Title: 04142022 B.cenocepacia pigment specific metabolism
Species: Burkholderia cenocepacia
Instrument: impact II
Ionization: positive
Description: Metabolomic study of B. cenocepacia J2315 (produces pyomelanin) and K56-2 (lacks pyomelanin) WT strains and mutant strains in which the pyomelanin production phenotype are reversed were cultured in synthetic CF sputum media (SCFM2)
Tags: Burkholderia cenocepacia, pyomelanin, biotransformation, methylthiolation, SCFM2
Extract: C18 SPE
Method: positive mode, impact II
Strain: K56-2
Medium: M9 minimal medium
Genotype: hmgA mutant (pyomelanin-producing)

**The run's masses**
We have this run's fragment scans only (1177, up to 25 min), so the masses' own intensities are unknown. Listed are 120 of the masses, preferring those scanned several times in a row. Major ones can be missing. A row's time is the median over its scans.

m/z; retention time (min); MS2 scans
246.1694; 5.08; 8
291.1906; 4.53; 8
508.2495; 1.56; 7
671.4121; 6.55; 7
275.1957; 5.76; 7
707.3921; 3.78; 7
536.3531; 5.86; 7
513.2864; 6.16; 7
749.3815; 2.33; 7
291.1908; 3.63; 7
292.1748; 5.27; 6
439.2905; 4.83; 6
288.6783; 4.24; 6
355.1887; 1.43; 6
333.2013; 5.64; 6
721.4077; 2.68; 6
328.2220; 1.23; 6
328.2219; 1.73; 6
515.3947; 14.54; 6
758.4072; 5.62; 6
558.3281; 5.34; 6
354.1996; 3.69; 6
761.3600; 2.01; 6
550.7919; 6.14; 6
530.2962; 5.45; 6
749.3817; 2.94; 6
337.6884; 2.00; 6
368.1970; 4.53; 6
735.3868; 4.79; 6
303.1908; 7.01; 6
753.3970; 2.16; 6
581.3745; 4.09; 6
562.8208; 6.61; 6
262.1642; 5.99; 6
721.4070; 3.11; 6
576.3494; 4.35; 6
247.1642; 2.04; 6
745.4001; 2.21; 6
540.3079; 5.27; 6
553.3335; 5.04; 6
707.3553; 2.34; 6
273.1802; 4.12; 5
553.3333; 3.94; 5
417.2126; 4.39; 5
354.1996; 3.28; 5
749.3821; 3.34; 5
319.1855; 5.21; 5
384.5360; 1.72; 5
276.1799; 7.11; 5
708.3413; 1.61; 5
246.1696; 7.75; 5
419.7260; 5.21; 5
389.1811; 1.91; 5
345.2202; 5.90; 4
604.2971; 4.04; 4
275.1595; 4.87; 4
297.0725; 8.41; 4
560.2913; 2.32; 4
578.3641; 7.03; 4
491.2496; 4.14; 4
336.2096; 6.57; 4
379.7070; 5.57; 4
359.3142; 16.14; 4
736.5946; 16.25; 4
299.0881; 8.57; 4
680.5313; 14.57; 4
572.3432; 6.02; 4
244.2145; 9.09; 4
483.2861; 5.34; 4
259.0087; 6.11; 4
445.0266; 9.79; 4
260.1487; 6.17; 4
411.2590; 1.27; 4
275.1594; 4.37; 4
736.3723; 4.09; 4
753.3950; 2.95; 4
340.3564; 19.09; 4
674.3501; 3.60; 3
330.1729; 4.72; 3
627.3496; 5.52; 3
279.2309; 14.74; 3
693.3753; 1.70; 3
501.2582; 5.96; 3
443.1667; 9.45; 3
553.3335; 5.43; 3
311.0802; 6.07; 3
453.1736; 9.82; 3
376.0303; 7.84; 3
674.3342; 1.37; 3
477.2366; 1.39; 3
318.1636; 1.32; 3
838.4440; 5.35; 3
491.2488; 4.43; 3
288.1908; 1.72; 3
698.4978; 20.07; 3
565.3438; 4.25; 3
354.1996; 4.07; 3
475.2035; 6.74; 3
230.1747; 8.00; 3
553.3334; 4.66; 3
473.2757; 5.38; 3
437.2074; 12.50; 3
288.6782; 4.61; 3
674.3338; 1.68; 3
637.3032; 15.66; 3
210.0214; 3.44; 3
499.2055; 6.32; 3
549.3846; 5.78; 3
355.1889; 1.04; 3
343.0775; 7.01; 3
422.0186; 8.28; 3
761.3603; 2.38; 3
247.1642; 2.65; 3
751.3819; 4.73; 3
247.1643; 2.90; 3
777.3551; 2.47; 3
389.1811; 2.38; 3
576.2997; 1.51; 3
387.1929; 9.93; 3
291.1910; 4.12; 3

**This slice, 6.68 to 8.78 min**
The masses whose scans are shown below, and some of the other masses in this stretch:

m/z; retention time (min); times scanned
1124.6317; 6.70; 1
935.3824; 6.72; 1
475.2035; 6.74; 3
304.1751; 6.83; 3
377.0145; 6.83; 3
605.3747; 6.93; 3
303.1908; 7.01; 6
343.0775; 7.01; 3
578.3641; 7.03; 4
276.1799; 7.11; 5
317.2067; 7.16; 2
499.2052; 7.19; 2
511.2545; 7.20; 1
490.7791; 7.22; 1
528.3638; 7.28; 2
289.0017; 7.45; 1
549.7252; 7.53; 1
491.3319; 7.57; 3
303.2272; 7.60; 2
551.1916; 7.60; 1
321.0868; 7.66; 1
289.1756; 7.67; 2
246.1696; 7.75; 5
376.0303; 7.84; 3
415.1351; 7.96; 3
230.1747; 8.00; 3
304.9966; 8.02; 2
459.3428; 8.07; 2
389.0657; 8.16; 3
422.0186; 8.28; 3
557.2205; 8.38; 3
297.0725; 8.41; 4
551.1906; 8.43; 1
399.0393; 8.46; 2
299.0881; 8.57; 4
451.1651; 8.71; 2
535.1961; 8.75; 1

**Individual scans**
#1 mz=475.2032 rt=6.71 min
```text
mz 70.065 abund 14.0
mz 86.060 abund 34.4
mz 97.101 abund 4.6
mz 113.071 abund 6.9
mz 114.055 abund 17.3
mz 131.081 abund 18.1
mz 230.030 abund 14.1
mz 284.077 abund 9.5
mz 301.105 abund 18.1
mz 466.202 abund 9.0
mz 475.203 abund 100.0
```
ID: Fragments with one fitting formula: 131.081 C5H11N2O2+, 114.055 C5H8NO2+, 113.071 C5H9N2O+, 97.101 C7H13+, 86.060 C4H8NO+, 70.065 C4H8N+. Possible markers: 70.065 (proline immonium). Candidate ion formulas, none certain: C20H27N8O6+, score 0.14. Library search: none.

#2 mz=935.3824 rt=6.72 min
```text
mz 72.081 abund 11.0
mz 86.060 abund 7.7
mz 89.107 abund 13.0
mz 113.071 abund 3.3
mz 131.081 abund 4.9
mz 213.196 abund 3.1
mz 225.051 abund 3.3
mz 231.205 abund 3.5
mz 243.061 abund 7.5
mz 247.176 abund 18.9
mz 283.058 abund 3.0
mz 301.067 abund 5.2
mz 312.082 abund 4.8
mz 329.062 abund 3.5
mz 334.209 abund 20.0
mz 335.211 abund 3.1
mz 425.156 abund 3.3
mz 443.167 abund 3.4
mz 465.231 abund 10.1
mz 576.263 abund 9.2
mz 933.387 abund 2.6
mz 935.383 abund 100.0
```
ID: Fragments with one fitting formula: 131.081 C5H11N2O2+, 113.071 C5H9N2O+, 89.107 C4H13N2+, 86.060 C4H8NO+, 72.081 C4H10N+. No formula scored well. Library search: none.

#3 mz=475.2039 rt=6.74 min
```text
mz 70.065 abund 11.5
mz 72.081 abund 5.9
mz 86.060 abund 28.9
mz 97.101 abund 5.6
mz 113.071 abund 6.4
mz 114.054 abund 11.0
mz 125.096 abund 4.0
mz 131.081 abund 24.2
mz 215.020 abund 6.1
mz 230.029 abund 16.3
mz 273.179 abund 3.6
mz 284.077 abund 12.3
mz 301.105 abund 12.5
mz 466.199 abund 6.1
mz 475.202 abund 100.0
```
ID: Fragments with one fitting formula: 131.081 C5H11N2O2+, 114.054 C5H8NO2+, 113.071 C5H9N2O+, 97.101 C7H13+, 86.060 C4H8NO+, 72.081 C4H10N+, 70.065 C4H8N+. Possible markers: 70.065 (proline immonium). Candidate ion formulas, none certain: C22H32N2NaO8+, score 0.18. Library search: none.

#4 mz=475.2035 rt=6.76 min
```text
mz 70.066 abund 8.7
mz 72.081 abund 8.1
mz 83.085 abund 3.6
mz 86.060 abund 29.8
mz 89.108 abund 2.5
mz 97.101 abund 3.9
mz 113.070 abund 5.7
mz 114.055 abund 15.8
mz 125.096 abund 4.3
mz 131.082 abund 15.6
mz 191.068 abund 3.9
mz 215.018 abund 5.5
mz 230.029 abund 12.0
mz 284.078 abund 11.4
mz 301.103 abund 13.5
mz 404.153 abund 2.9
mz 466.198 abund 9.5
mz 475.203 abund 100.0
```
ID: Fragments with one fitting formula: 131.082 C5H11N2O2+, 114.055 C5H8NO2+, 113.070 C5H9N2O+, 97.101 C7H13+, 89.108 C4H13N2+, 86.060 C4H8NO+, 83.085 C6H11+, 72.081 C4H10N+, 70.066 C4H8N+. Possible markers: 70.066 (proline immonium). Candidate ion formulas, none certain: C22H32N2NaO8+, score 0.17. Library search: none.

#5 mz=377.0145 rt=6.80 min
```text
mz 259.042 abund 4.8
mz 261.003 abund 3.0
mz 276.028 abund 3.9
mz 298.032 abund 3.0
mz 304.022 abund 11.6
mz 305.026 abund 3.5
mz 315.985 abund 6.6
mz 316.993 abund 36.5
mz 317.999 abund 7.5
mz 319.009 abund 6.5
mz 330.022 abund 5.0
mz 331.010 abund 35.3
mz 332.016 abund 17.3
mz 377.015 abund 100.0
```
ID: Neutral losses: CH2O2 to 331.010, C2H4O2 to 316.993. No formula scored well. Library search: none.

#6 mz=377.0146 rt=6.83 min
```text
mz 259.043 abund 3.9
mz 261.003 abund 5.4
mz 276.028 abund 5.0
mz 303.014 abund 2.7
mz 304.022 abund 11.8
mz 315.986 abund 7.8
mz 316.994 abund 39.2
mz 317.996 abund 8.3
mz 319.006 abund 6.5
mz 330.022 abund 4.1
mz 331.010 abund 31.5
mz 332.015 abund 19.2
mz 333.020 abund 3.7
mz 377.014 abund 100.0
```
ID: Neutral losses: CH2O2 to 331.010, C2H4O2 to 316.994. No formula scored well. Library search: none.

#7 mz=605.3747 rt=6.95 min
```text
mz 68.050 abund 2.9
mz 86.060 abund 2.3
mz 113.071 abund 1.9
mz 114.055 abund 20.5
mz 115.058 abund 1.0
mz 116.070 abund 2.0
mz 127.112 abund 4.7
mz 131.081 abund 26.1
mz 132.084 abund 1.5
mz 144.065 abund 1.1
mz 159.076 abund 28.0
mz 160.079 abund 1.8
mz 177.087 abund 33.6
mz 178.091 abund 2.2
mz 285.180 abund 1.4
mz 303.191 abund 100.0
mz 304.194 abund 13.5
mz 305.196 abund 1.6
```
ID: Best ion formula, uncertain: C28H53N4O10+. (p = 0.73).
Annotated peaks: 303.191 C14H27N2O5+; 177.087 C6H13N2O4+; 159.076 C6H11N2O3+; 131.081 C5H11N2O2+; 127.112 C8H15O+; 114.055 C5H8NO2+

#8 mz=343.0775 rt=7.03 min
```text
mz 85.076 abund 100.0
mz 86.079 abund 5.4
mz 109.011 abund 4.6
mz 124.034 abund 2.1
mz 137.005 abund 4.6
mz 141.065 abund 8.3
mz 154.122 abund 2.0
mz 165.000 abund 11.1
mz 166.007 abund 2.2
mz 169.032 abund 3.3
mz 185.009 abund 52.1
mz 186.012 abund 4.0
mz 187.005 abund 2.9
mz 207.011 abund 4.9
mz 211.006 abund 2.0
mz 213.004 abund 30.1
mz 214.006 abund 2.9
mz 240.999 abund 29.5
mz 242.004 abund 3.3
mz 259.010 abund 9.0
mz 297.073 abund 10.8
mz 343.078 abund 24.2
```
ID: Neutral losses: CH2O2 to 297.073. Candidate ion formulas, none certain: C14H19N2O4S2+, score 0.77. Top candidate: [M+H]+ of C14H18N2O4S2. Under C14H19N2O4S2+: assigned product ions: 297.073 C13H17N2O2S2+, 259.010 C10H11O4S2+, 240.999 C10H9O3S2+, 213.004 C9H9O2S2+, 207.011 C10H7O3S+, 185.009 C8H9OS2+, 165.000 C8H5O2S+, 141.065 C6H9N2O2+, 137.005 C7H5OS+, 109.011 C6H5S+, 85.076 C4H9N2+. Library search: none.

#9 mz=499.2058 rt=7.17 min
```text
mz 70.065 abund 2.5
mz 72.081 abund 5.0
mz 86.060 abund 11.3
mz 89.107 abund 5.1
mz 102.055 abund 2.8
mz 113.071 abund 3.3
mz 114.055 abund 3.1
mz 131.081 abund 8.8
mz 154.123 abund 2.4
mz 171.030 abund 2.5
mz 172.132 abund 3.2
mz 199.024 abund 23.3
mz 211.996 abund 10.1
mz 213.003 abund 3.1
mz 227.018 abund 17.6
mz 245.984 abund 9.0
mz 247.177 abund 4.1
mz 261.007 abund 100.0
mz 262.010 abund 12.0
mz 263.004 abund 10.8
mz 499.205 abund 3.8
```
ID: Fragments with one fitting formula: 131.081 C5H11N2O2+, 89.107 C4H13N2+, 86.060 C4H8NO+. No formula scored well. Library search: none.

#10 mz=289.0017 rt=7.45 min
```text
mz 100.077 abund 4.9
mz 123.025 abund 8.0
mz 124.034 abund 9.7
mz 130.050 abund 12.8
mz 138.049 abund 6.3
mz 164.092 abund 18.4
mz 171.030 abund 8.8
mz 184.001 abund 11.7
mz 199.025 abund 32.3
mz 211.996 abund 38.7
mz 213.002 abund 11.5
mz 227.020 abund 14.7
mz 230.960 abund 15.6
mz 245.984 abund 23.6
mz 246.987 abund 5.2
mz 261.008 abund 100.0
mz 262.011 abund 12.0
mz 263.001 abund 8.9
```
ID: Ion C11H13O3S3+, likely [M+H]+ of C11H12O3S3; structure open. (p = 0.83).
Candidates for C11H14O4S3 [M+H-H2O]+, with the chance of each: CSc1c(O)c(SC)c(SC)c(O)c1CC(=O)O: 11%; other: 89%
Annotated peaks: 261.008 C10H13O2S3+ (CO lost); 245.984 C9H10O2S3+•; 230.960 C8H7O2S3+ (C3H6O lost); 227.020 C10H11O2S2+ (CH2OS lost); 211.996 C9H8O2S2+•; 199.025 C9H11OS2+ (C2H2O2S lost); 184.001 C8H8OS2+•; 171.030 C8H11S2+; 123.025 C7H7S+

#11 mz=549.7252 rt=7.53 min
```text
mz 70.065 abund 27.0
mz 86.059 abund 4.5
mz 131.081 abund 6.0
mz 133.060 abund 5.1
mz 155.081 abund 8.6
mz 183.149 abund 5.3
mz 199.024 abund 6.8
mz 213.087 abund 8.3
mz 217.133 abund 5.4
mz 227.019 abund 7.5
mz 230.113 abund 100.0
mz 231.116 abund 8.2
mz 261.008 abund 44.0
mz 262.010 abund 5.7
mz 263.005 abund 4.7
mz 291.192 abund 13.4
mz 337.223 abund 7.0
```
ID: Fragments with one fitting formula: 131.081 C5H11N2O2+, 70.065 C4H8N+. Possible markers: 70.065 (proline immonium). No formula scored well. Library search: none.

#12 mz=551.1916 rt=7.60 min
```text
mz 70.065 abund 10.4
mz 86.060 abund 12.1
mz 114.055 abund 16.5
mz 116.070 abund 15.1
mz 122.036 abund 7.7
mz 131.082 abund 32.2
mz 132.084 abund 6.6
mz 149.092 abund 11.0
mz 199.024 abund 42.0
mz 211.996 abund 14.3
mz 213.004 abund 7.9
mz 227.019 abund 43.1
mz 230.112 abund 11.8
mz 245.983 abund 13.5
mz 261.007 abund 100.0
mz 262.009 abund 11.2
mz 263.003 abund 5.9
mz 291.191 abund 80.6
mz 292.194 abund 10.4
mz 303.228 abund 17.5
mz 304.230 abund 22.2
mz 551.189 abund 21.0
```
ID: Fragments with one fitting formula: 149.092 C5H13N2O3+, 131.082 C5H11N2O2+, 116.070 C5H10NO2+, 114.055 C5H8NO2+, 86.060 C4H8NO+, 70.065 C4H8N+. No formula scored well. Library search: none.

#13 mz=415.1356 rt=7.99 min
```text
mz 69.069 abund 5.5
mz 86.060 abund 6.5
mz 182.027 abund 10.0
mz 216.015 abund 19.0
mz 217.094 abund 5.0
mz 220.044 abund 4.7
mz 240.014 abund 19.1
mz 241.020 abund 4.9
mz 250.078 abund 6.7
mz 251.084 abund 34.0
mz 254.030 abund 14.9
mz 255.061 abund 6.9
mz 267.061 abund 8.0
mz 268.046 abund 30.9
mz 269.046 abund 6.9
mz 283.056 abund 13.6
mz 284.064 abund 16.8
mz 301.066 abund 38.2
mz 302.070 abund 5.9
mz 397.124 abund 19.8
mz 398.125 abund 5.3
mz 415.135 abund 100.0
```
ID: Fragments with one fitting formula: 86.060 C4H8NO+, 69.069 C5H9+. Candidate ion formulas, none certain: C18H27N2O5S2+, score 0.15. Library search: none.

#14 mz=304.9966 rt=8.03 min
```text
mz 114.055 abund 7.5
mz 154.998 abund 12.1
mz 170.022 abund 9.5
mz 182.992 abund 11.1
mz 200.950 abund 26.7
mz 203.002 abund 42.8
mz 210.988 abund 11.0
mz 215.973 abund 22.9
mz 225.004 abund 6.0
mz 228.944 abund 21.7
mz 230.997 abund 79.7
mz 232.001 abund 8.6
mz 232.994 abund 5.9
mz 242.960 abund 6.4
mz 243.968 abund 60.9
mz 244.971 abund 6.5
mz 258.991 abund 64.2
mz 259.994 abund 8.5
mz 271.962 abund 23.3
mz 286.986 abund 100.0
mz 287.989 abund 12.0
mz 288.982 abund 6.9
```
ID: Best ion formula, uncertain: C11H13O4S3+. (p = 0.59).
Candidates for C11H12O4S3 [M+H]+, with the chance of each: CSC1=C(CC(=O)O)C(=O)C(SC)=C(SC)C1=O (in silico): 12%; other: 88%
Annotated peaks: 286.986 C11H11O3S3+ (H2O lost); 271.962 C10H8O3S3+•; 258.991 C10H11O2S3+ (CH2O2 lost); 243.968 C9H8O2S3+•; 242.960 C9H7O2S3+ (C2H6O2 lost); 232.994 C8H9O4S2+ (C3H4S lost); 230.997 C9H11OS3+ (C2H2O3 lost); 228.944 C8H5O2S3+ (C3H8O2 lost); 225.004 C10H9O2S2+ (CH4O2S lost); 215.973 C8H8OS3+•; 210.988 C9H7O2S2+ (C2H6O2S lost); 203.002 C8H11S3+; 200.950 C7H5OS3+; 182.992 C8H7OS2+; 154.998 C7H7S2+

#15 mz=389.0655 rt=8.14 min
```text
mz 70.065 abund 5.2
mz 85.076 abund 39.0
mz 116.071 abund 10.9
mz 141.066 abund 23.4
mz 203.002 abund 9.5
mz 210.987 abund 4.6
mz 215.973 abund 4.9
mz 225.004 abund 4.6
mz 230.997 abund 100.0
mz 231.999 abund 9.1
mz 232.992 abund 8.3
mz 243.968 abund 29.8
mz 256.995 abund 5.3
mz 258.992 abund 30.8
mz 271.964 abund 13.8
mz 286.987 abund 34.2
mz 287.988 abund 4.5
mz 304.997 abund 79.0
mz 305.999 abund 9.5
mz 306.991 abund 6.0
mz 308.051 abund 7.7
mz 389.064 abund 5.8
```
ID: Fragments with one fitting formula: 141.066 C6H9N2O2+, 116.071 C5H10NO2+, 85.076 C4H9N2+, 70.065 C4H8N+. No formula scored well. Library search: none.

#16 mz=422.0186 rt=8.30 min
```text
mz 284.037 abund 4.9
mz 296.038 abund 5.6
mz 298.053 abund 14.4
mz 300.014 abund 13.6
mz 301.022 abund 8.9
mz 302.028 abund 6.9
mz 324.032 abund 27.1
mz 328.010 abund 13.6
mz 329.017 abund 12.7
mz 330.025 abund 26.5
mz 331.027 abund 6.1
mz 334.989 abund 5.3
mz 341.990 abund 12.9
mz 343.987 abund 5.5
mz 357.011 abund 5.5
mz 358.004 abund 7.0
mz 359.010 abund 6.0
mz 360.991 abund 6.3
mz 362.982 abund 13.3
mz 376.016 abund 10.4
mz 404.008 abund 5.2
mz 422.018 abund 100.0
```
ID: Neutral losses: H2O to 404.008, CH2O2 + H2O to 358.004. No formula scored well. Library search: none.

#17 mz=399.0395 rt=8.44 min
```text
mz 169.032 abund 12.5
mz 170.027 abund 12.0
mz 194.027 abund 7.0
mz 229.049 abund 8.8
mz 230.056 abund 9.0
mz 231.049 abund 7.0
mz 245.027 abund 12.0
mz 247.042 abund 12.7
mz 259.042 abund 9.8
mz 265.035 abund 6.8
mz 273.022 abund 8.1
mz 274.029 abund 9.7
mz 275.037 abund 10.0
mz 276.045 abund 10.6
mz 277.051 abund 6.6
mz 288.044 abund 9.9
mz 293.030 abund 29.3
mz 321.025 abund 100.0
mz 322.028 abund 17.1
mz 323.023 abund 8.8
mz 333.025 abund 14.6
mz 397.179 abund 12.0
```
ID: Probably not a sample metabolite as such: iron adduct ion, FeC18H17NO6+. (p = 0.88)

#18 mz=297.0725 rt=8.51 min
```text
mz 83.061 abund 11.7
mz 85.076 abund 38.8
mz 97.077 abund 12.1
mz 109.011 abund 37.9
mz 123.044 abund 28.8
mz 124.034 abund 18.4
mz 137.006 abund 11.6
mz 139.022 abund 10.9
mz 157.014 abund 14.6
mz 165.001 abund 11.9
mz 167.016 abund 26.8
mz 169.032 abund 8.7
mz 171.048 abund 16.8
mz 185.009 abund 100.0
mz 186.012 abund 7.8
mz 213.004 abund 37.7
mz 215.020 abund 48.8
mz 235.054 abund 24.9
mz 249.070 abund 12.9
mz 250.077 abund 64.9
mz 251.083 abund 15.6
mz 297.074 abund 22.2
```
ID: Neutral losses: CH4S to 249.070. Fragments with one fitting formula: 123.044 C7H7O2+, 97.077 C5H9N2+, 85.076 C4H9N2+, 83.061 C4H7N2+. Candidate ion formulas, none certain: C13H17N2O2S2+, score 0.21. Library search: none.

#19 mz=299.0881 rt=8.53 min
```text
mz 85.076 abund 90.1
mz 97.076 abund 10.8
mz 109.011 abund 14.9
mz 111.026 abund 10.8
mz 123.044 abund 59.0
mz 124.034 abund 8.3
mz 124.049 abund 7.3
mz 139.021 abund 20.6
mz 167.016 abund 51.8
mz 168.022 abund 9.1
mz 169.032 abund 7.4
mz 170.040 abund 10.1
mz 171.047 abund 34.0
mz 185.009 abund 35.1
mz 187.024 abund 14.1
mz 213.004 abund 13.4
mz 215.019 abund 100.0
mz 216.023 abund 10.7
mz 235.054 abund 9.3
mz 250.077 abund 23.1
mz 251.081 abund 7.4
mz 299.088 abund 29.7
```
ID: Ion C13H19N2O2S2+, likely [M+H]+ of C13H18N2O2S2; structure open. (p = 0.73).
Annotated peaks: 299.088 precursor; 250.077 C12H14N2O2S+•; 235.054 C11H11N2O2S+; 215.019 C9H11O2S2+ (C4H8N2 lost); 213.004 C9H9O2S2+ (C4H10N2 lost); 187.024 C8H11OS2+; 185.009 C8H9OS2+; 171.047 C8H11O2S+; 170.040 C8H10O2S+•; 169.032 C8H9O2S+; 167.016 C8H7O2S+; 139.021 C7H7OS+; 123.044 C7H7O2+; 111.026 C6H7S+; 109.011 C6H5S+; 97.076 C5H9N2+; 85.076 C4H9N2+

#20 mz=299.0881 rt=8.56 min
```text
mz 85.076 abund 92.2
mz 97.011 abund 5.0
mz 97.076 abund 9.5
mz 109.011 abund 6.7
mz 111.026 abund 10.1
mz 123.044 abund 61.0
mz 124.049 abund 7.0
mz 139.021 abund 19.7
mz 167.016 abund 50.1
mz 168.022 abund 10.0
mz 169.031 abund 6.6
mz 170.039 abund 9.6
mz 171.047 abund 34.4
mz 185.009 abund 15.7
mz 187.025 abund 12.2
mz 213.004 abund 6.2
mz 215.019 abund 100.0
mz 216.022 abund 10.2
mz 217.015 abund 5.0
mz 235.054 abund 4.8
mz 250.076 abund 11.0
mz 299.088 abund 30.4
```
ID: Ion C13H19N2O2S2+, likely [M+H]+ of C13H18N2O2S2; structure open. (p = 0.74).
Annotated peaks: 299.088 precursor; 250.076 C12H14N2O2S+•; 235.054 C11H11N2O2S+; 215.019 C9H11O2S2+ (C4H8N2 lost); 213.004 C9H9O2S2+ (C4H10N2 lost); 187.025 C8H11OS2+; 185.009 C8H9OS2+; 171.047 C8H11O2S+; 169.031 C8H9O2S+; 167.016 C8H7O2S+; 139.021 C7H7OS+; 123.044 C7H7O2+; 111.026 C6H7S+; 109.011 C6H5S+; 97.076 C5H9N2+; 97.011 C5H5S+; 85.076 C4H9N2+

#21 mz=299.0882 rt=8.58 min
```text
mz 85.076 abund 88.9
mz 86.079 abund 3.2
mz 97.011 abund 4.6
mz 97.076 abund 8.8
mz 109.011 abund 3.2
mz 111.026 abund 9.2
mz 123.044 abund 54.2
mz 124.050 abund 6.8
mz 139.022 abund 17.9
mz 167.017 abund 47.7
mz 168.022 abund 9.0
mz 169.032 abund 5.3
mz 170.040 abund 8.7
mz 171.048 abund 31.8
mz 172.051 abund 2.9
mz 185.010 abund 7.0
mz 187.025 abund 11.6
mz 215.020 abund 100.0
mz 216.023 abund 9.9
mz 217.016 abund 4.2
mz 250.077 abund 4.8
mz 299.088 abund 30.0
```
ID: Ion C13H19N2O2S2+, likely [M+H]+ of C13H18N2O2S2; structure open. (p = 0.74).
Annotated peaks: 299.088 precursor; 215.020 C9H11O2S2+ (C4H8N2 lost); 187.025 C8H11OS2+; 185.010 C8H9OS2+; 171.048 C8H11O2S+; 169.032 C8H9O2S+; 167.017 C8H7O2S+; 139.022 C7H7OS+; 123.044 C7H7O2+; 111.026 C6H7S+; 97.076 C5H9N2+; 97.011 C5H5S+; 85.076 C4H9N2+

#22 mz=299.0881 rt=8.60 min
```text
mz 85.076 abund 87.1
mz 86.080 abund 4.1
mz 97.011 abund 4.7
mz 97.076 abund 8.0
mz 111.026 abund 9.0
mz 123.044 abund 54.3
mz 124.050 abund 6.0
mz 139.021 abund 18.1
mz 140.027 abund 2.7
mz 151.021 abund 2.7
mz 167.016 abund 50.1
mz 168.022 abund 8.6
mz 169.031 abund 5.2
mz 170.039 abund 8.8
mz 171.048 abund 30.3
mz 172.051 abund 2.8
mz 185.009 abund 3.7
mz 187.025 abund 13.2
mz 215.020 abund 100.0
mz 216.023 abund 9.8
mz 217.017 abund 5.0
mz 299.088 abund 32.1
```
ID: Ion C13H19N2O2S2+, likely [M+H]+ of C13H18N2O2S2; structure open. (p = 0.74).
Annotated peaks: 299.088 precursor; 215.020 C9H11O2S2+ (C4H8N2 lost); 187.025 C8H11OS2+; 171.048 C8H11O2S+; 169.031 C8H9O2S+; 167.016 C8H7O2S+; 139.021 C7H7OS+; 123.044 C7H7O2+; 111.026 C6H7S+; 97.076 C5H9N2+; 97.011 C5H5S+; 85.076 C4H9N2+

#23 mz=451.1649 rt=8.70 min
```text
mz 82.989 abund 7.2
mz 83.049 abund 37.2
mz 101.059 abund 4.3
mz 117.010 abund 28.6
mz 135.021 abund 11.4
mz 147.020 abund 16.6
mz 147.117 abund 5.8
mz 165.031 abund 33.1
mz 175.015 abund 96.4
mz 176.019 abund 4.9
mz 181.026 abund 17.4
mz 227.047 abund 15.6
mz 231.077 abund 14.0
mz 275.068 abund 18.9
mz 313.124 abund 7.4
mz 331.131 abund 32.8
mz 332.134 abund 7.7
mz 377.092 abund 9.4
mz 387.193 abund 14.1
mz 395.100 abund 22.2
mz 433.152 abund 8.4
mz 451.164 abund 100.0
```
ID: Best ion formula, uncertain: C19H33O8P2+. (p = 0.61).
Annotated peaks: 451.164 precursor; 433.152 C19H31O7P2+ (H2O lost); 395.100 C15H25O8P2+ (C4H8 lost); 377.092 C15H23O7P2+ (C4H10O lost); 231.077 C10H16O4P+; 227.047 C10H12O4P+; 181.026 C5H10O5P+; 175.015 C6H8O4P+; 165.031 C5H10O4P+; 147.117 C11H15+; 147.020 C5H8O3P+; 135.021 C4H8O3P+; 101.059 C5H9O2+; 83.049 C5H7O+; 82.989 H4O3P+

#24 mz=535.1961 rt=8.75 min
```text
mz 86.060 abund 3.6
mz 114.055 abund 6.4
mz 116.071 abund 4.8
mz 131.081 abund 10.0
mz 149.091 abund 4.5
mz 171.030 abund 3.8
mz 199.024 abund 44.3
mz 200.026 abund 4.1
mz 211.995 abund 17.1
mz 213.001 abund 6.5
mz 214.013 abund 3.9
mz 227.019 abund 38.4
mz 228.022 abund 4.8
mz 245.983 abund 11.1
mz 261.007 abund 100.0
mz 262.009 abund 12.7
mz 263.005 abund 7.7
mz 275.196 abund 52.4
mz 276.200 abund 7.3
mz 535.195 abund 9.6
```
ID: Fragments with one fitting formula: 131.081 C5H11N2O2+, 114.055 C5H8NO2+. No formula scored well. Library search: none.

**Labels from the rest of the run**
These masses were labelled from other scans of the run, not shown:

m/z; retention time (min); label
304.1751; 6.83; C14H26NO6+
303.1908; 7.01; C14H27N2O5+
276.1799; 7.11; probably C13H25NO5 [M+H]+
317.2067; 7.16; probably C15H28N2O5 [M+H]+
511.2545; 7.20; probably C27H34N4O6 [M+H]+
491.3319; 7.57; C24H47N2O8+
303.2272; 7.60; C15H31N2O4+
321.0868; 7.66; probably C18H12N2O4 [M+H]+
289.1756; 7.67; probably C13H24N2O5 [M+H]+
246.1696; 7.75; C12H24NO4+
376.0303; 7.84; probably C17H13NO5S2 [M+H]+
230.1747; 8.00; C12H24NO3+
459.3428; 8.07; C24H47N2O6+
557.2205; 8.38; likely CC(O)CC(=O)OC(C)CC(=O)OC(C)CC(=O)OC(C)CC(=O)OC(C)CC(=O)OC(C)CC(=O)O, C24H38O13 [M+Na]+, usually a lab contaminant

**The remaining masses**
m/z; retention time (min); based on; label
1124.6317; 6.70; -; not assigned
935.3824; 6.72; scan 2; not assigned
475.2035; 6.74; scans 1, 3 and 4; not assigned
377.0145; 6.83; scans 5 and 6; not assigned
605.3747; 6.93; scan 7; tentatively C28H53N4O10+
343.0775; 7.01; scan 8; not assigned
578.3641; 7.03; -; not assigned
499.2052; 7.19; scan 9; not assigned
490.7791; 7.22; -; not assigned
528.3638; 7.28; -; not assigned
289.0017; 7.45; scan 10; probably C11H12O3S3 [M+H]+
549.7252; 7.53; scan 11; not assigned
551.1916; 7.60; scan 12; not assigned
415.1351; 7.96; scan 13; not assigned
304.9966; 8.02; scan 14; tentatively C11H13O4S3+
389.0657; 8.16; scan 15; not assigned
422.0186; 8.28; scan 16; not assigned
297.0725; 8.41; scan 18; not assigned
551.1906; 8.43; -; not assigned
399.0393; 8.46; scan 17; probably an iron adduct ion
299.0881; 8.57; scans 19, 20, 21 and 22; probably C13H18N2O2S2 [M+H]+
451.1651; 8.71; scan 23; tentatively C19H33O8P2+
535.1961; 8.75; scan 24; not assigned